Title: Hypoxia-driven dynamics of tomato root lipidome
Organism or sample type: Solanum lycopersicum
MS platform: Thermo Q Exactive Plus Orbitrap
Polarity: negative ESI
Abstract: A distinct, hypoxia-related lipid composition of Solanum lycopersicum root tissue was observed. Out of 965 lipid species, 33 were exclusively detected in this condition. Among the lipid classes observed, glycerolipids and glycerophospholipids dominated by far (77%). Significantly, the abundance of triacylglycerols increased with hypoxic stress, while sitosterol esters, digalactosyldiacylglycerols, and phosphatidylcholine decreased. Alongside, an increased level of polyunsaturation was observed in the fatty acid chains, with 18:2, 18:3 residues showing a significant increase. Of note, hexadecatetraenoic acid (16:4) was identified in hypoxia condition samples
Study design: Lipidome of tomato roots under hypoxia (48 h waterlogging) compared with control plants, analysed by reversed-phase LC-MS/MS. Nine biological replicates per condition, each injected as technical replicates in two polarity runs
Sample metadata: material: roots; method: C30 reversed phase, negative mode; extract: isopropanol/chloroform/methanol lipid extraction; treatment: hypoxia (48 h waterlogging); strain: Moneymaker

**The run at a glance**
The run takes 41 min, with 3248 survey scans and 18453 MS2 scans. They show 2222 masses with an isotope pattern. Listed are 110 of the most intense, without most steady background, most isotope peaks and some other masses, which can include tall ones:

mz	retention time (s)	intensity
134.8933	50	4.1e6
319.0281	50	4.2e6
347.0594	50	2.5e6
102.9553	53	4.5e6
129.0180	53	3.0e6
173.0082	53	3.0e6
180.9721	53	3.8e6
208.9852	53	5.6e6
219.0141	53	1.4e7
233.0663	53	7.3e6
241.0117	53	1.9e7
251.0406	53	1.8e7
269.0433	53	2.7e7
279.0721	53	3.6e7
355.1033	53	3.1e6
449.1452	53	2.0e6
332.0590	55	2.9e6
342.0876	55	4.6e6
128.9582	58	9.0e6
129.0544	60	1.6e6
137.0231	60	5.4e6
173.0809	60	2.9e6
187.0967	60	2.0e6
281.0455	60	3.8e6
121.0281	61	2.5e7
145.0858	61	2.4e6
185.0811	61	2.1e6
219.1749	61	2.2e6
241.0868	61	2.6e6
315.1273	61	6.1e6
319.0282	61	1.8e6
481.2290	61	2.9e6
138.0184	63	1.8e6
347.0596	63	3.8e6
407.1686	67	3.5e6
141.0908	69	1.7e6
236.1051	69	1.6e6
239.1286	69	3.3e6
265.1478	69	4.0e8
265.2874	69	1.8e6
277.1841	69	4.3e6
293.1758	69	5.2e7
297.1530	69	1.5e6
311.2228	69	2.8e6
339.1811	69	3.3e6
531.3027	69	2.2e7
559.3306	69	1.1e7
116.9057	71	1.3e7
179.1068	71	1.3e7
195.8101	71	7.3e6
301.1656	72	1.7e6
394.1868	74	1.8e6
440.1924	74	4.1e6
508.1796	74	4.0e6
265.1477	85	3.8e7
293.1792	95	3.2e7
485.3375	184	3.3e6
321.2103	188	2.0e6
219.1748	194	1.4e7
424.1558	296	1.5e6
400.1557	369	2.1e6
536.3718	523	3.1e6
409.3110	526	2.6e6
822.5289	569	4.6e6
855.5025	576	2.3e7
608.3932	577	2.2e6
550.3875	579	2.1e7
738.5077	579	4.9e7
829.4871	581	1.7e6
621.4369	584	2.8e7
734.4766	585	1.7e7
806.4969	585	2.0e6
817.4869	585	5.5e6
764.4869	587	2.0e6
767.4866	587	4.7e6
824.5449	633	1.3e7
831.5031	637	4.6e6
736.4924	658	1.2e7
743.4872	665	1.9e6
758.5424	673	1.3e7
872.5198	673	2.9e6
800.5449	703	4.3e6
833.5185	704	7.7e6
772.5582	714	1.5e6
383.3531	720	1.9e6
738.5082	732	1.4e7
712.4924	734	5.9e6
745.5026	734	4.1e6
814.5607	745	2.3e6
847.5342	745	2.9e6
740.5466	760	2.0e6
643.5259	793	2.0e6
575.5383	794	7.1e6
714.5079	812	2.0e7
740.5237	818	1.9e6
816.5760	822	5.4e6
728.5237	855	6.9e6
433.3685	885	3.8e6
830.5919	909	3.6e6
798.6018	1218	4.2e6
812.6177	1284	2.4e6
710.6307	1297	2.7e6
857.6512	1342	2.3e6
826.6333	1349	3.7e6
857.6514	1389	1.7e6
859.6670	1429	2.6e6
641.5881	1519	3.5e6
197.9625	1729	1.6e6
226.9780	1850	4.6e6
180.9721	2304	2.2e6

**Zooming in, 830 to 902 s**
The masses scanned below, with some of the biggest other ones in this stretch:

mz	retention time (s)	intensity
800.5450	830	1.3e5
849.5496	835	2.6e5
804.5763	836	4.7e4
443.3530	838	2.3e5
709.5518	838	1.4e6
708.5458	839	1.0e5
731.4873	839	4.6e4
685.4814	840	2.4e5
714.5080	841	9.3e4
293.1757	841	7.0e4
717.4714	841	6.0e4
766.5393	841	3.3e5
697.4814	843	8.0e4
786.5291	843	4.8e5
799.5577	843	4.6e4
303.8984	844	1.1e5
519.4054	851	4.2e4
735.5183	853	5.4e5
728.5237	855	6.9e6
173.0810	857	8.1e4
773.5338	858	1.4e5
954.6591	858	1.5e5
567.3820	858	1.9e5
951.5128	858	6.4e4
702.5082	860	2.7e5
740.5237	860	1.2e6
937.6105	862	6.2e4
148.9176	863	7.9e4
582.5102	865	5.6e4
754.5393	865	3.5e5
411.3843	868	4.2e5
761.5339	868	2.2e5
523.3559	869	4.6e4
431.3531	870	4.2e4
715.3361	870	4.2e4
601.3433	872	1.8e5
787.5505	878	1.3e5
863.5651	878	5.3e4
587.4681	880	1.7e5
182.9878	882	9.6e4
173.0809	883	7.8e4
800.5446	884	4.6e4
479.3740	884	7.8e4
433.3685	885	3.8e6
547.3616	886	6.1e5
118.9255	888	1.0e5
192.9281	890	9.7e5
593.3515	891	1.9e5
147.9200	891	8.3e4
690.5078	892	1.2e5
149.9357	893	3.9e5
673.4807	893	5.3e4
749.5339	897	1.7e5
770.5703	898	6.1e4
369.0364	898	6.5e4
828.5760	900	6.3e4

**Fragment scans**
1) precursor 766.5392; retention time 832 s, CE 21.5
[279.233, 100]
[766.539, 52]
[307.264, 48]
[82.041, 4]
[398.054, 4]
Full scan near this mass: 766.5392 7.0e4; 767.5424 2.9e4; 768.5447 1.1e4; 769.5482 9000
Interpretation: C43H77NO8P-; most likely C43H78NO8P as [M-H]-. No structure assigned. Confidence 0.96. Likely class: Glycerophospholipids.
Annotated peaks:
- 766.539: precursor
- 307.264: C20H35O2-
- 279.233: C18H31O2-

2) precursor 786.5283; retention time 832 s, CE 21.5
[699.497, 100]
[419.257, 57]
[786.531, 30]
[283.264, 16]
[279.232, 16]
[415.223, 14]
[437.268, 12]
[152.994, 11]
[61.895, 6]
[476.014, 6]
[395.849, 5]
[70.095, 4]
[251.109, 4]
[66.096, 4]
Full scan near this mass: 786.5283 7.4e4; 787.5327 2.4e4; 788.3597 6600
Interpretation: The ion is C42H77NO10P-. Confidence 1.00.
Annotated peaks:
- 786.531: precursor
- 699.497: C39H72O8P- (loss of C3H5NO2)
- 437.268: C21H42O7P-
- 419.257: C21H40O6P-
- 283.264: C18H35O2-
- 279.232: C18H31O2-

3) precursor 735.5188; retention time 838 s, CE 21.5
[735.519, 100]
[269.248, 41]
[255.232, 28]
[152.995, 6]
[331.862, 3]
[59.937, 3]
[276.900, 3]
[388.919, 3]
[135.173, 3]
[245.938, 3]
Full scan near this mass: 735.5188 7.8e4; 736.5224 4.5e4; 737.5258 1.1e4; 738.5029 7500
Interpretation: Lipid: PG 16:0_17:0 (C39H77O10P, [M-H]-).
Annotated peaks:
- 735.519: precursor
- 269.248: C17H33O2-
- 255.232: C16H31O2-
- 152.995: C3H6O5P-

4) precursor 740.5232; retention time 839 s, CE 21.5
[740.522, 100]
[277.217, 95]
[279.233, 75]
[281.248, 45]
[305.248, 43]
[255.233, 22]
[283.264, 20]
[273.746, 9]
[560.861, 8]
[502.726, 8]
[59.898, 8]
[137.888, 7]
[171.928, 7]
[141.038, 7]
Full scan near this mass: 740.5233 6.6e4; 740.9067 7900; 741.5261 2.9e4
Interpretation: C41H75NO8P-; most likely C41H76NO8P as [M-H]-. No structure assigned. Confidence 0.98. Likely class: Glycerophospholipids.
Annotated peaks:
- 740.522: precursor
- 305.248: C20H33O2-
- 283.264: C18H35O2-
- 281.248: C18H33O2-
- 279.233: C18H31O2-
- 277.217: C18H29O2-
- 255.233: C16H31O2-

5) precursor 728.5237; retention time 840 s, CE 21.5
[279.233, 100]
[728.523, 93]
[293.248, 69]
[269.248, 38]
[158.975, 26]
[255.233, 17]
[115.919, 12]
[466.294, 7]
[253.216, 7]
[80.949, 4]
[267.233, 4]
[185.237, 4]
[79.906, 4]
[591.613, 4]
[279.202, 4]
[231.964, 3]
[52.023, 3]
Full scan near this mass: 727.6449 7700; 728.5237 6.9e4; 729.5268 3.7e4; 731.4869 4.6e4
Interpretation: The ion is C40H75NO8P-. Confidence 1.00.
Annotated peaks:
- 728.523: precursor
- 466.294: C22H45NO7P-
- 293.248: C19H33O2-
- 279.233: C18H31O2-
- 269.248: C17H33O2-
- 267.233: C17H31O2-
- 255.233: C16H31O2-
- 253.216: C16H29O2-

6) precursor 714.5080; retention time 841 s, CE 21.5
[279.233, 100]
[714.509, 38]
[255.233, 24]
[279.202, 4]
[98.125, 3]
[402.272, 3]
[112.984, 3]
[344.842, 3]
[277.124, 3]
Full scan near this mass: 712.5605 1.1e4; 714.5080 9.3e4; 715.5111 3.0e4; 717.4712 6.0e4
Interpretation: C39H73NO8P-; most likely C39H74NO8P as [M-H]-. No structure assigned. Confidence 0.96. Likely class: Glycerophospholipids.
Annotated peaks:
- 714.509: precursor
- 279.233: C18H31O2-
- 255.233: C16H31O2-

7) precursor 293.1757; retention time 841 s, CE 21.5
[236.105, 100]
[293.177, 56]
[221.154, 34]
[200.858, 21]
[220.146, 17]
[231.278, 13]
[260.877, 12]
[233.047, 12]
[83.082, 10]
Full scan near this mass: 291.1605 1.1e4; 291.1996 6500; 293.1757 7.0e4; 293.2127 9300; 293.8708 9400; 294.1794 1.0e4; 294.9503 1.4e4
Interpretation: C17H25O4-; most likely C17H26O4 as [M-H]-. No structure assigned. Confidence 0.96.
Annotated peaks:
- 293.177: precursor
- 236.105: C13H16O4-•
- 221.154: C14H21O2- (loss of C3H4O2)
- 220.146: C14H20O2-•
Possible structures for C17H26O4 [M-H]- (probability):
- 0.36 CC(C)(C)C1=CC(O)(CCC(=O)O)C=C(C(C)(C)C)C1=O
- 0.04 CCOC(=O)C1=CC(O)(C(C)(C)C)C(=O)C(C(C)(C)C)=C1
- 0.04 (3,5-ditert-butyl-4-hydroxyphenyl) 3-hydroxypropanoate, CC(C)(C)c1cc(OC(=O)CCO)cc(C(C)(C)C)c1O
- 0.56 not listed

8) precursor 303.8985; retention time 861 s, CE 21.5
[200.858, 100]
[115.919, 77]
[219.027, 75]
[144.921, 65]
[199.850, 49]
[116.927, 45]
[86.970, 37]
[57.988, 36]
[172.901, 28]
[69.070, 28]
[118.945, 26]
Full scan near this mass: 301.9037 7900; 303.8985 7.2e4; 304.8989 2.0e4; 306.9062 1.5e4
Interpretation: Likely inorganic or metal-containing ion. Confidence 0.65.

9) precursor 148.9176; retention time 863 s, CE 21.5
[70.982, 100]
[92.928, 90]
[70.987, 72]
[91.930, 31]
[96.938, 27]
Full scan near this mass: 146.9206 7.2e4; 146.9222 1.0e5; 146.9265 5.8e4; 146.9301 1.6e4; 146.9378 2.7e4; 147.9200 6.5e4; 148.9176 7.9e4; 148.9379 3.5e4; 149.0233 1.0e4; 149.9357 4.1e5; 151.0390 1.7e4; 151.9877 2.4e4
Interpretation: Likely inorganic or metal-containing ion. Confidence 0.80.

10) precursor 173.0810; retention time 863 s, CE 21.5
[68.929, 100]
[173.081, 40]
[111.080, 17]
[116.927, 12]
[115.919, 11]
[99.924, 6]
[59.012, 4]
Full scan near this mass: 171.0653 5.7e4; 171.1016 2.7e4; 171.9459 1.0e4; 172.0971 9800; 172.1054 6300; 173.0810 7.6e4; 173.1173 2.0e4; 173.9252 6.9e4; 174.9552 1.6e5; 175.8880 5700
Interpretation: Likely inorganic or metal-containing ion. A better scan would help confirm this. Confidence 0.78.

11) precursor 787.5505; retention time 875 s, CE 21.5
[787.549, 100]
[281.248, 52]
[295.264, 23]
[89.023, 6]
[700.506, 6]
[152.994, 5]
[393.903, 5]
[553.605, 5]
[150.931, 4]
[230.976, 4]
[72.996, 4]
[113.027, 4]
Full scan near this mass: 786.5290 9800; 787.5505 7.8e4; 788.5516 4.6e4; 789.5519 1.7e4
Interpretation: [M-H]- of PG 18:1_19:1, C43H81O10P (rule-based lipid annotation). Double-bond positions are not determined.
Annotated peaks:
- 787.549: precursor
- 295.264: C19H35O2-
- 281.248: C18H33O2-

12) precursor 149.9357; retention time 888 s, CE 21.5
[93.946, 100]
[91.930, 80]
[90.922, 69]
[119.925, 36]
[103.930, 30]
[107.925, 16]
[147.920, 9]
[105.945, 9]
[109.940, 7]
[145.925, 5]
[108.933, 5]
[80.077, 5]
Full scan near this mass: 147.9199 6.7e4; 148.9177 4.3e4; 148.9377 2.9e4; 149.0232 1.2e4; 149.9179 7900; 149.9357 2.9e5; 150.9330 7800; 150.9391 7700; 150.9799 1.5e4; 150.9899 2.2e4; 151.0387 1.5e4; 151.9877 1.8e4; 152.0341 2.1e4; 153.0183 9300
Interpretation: Likely inorganic or metal-containing ion. Confidence 0.80.

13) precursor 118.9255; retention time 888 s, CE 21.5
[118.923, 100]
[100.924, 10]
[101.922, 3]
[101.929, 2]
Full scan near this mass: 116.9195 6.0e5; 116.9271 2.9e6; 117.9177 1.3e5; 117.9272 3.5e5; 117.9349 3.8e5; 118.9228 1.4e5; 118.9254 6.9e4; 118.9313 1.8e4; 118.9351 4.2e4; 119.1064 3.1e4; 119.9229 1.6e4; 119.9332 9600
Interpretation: Likely inorganic or metal-containing ion. A better scan would help confirm this. Confidence 0.78. The spectrum may be mixed.

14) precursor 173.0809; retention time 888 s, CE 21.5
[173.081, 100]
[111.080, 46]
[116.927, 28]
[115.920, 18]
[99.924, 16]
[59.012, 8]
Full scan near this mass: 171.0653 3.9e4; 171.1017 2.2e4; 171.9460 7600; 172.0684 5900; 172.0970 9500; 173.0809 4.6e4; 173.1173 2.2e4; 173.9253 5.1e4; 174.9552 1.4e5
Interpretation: Likely inorganic or metal-containing ion. A better scan would help confirm this. Confidence 0.78.

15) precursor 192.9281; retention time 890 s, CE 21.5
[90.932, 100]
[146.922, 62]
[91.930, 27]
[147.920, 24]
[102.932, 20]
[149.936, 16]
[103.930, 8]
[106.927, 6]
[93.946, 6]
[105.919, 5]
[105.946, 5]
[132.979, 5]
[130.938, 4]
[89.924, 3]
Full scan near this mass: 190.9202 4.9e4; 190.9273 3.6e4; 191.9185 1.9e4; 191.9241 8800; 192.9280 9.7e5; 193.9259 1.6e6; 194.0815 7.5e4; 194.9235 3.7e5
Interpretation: Likely inorganic or metal-containing ion. Confidence 0.80.

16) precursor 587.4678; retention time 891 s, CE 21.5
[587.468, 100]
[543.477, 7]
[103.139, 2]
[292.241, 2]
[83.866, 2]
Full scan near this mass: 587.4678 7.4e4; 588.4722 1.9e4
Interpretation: Best ion formula, uncertain: C37H63O5-. A better scan would help confirm this. Confidence 0.72.
Annotated peaks:
- 587.468: precursor
- 543.477: C36H63O3- (loss of CO2)
- 292.241: C19H32O2-•

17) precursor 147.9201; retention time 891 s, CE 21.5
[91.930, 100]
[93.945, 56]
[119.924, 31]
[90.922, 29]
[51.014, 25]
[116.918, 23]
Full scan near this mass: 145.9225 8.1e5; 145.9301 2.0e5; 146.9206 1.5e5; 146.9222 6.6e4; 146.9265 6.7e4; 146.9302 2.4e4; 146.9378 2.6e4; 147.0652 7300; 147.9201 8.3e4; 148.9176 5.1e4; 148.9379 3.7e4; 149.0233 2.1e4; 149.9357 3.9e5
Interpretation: Likely inorganic or metal-containing ion. Confidence 0.80.

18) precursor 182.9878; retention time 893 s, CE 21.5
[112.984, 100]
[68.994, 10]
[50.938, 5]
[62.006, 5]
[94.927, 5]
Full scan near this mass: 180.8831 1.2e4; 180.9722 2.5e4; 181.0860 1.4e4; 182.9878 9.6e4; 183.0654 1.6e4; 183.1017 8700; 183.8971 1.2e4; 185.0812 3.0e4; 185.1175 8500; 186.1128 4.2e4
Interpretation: Likely inorganic or metal-containing ion. Confidence 0.65.

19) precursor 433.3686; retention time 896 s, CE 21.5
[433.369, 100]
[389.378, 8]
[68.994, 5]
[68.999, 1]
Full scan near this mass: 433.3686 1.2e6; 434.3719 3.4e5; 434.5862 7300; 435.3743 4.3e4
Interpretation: The ion is C28H49O3-. A better scan would help confirm this. Confidence 0.96.
Annotated peaks:
- 433.369: precursor
- 389.378: C27H49O- (loss of CO2)
- 68.999: C3HO2-

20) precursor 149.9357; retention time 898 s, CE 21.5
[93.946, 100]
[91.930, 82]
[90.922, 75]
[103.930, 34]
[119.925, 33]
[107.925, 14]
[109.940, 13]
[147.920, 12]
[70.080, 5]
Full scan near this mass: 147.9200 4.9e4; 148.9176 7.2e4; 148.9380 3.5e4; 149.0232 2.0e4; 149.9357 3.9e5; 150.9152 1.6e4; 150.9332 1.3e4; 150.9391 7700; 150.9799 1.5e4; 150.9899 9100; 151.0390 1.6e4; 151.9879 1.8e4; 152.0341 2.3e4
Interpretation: Likely inorganic or metal-containing ion. Confidence 0.80.

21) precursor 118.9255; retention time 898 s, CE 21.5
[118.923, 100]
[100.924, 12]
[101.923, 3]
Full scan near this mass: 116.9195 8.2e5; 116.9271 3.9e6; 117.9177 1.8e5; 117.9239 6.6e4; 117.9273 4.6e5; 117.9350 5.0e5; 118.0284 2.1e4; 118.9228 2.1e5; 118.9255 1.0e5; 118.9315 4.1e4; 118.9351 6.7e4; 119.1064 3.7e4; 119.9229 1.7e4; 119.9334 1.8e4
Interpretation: Likely inorganic or metal-containing ion. A better scan would help confirm this. Confidence 0.78. The spectrum may be mixed.

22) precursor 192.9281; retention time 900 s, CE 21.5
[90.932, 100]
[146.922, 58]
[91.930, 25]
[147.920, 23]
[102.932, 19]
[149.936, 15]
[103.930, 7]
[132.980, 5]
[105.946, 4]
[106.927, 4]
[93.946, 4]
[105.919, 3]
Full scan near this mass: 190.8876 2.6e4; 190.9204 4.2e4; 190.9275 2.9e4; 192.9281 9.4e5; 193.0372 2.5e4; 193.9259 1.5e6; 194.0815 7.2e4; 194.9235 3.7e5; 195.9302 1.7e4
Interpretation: Likely inorganic or metal-containing ion. Confidence 0.80.

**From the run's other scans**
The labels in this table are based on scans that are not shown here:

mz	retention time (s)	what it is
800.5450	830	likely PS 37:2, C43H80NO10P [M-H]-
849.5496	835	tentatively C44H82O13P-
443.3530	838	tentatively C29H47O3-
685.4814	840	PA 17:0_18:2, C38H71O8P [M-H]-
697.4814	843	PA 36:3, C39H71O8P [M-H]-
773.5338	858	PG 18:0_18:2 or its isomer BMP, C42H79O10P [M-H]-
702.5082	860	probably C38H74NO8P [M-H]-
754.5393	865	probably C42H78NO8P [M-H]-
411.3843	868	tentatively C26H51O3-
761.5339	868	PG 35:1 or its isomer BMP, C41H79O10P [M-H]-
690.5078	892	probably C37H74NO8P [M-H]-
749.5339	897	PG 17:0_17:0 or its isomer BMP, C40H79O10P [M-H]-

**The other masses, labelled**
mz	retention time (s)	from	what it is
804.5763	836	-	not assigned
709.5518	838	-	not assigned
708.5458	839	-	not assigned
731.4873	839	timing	probably [M+HCOO]- of the molecule that gives 685.4814 (PA 17:0_18:2)
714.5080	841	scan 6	probably C39H74NO8P [M-H]-
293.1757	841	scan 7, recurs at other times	probably C17H26O4 [M-H]- (perhaps background, or a peak's tail)
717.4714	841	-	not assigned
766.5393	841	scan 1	probably C43H78NO8P [M-H]-
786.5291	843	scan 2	C42H77NO10P-
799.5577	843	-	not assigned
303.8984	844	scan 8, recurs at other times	probably an inorganic or metal-containing ion (perhaps background, or a peak's tail)
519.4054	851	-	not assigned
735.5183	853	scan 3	PG 16:0_17:0 or its isomer BMP, C39H77O10P [M-H]-
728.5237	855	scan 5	C40H75NO8P-
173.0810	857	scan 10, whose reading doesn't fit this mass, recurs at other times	not assigned (perhaps background, or a peak's tail)
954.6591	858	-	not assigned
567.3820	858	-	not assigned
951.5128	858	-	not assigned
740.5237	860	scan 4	probably C41H76NO8P [M-H]-
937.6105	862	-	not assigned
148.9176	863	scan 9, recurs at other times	probably an inorganic or metal-containing ion (perhaps background, or a peak's tail)
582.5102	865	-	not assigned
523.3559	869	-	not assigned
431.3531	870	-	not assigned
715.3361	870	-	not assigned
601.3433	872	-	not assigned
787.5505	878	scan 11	PG 18:1_19:1 or its isomer BMP, C43H81O10P [M-H]-
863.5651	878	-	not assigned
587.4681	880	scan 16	tentatively C37H63O5-
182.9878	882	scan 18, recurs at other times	probably an inorganic or metal-containing ion (perhaps background, or a peak's tail)
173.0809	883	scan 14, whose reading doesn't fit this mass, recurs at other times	not assigned (perhaps background, or a peak's tail)
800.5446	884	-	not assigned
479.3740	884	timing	probably [M+HCOO]- of the molecule that gives 433.3685 (C28H50O3)
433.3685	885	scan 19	probably C28H49O3-, which with 479.3740 and 547.3616 fits [M-H]- of C28H50O3
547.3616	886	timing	probably [M+CF3COO]- of the molecule that gives 433.3685 (C28H50O3)
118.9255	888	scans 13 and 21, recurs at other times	probably an inorganic or metal-containing ion (perhaps background, or a peak's tail)
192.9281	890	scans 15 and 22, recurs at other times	probably an inorganic or metal-containing ion (perhaps background, or a peak's tail)
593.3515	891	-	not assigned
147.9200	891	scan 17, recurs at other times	probably an inorganic or metal-containing ion (perhaps background, or a peak's tail)
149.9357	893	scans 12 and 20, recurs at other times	probably an inorganic or metal-containing ion (perhaps background, or a peak's tail)
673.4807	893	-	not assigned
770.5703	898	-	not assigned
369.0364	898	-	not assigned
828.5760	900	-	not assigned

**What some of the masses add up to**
- At 840 s, 2 masses probably come from one molecule, PA 17:0_18:2 (C38H71O8P): 685.4814 [M-H]- and 731.4873 [M+HCOO]-.
- At 885 s, 3 masses probably come from one molecule, C28H50O3: 433.3685 [M-H]-, 479.3740 [M+HCOO]- and 547.3616 [M+CF3COO]-.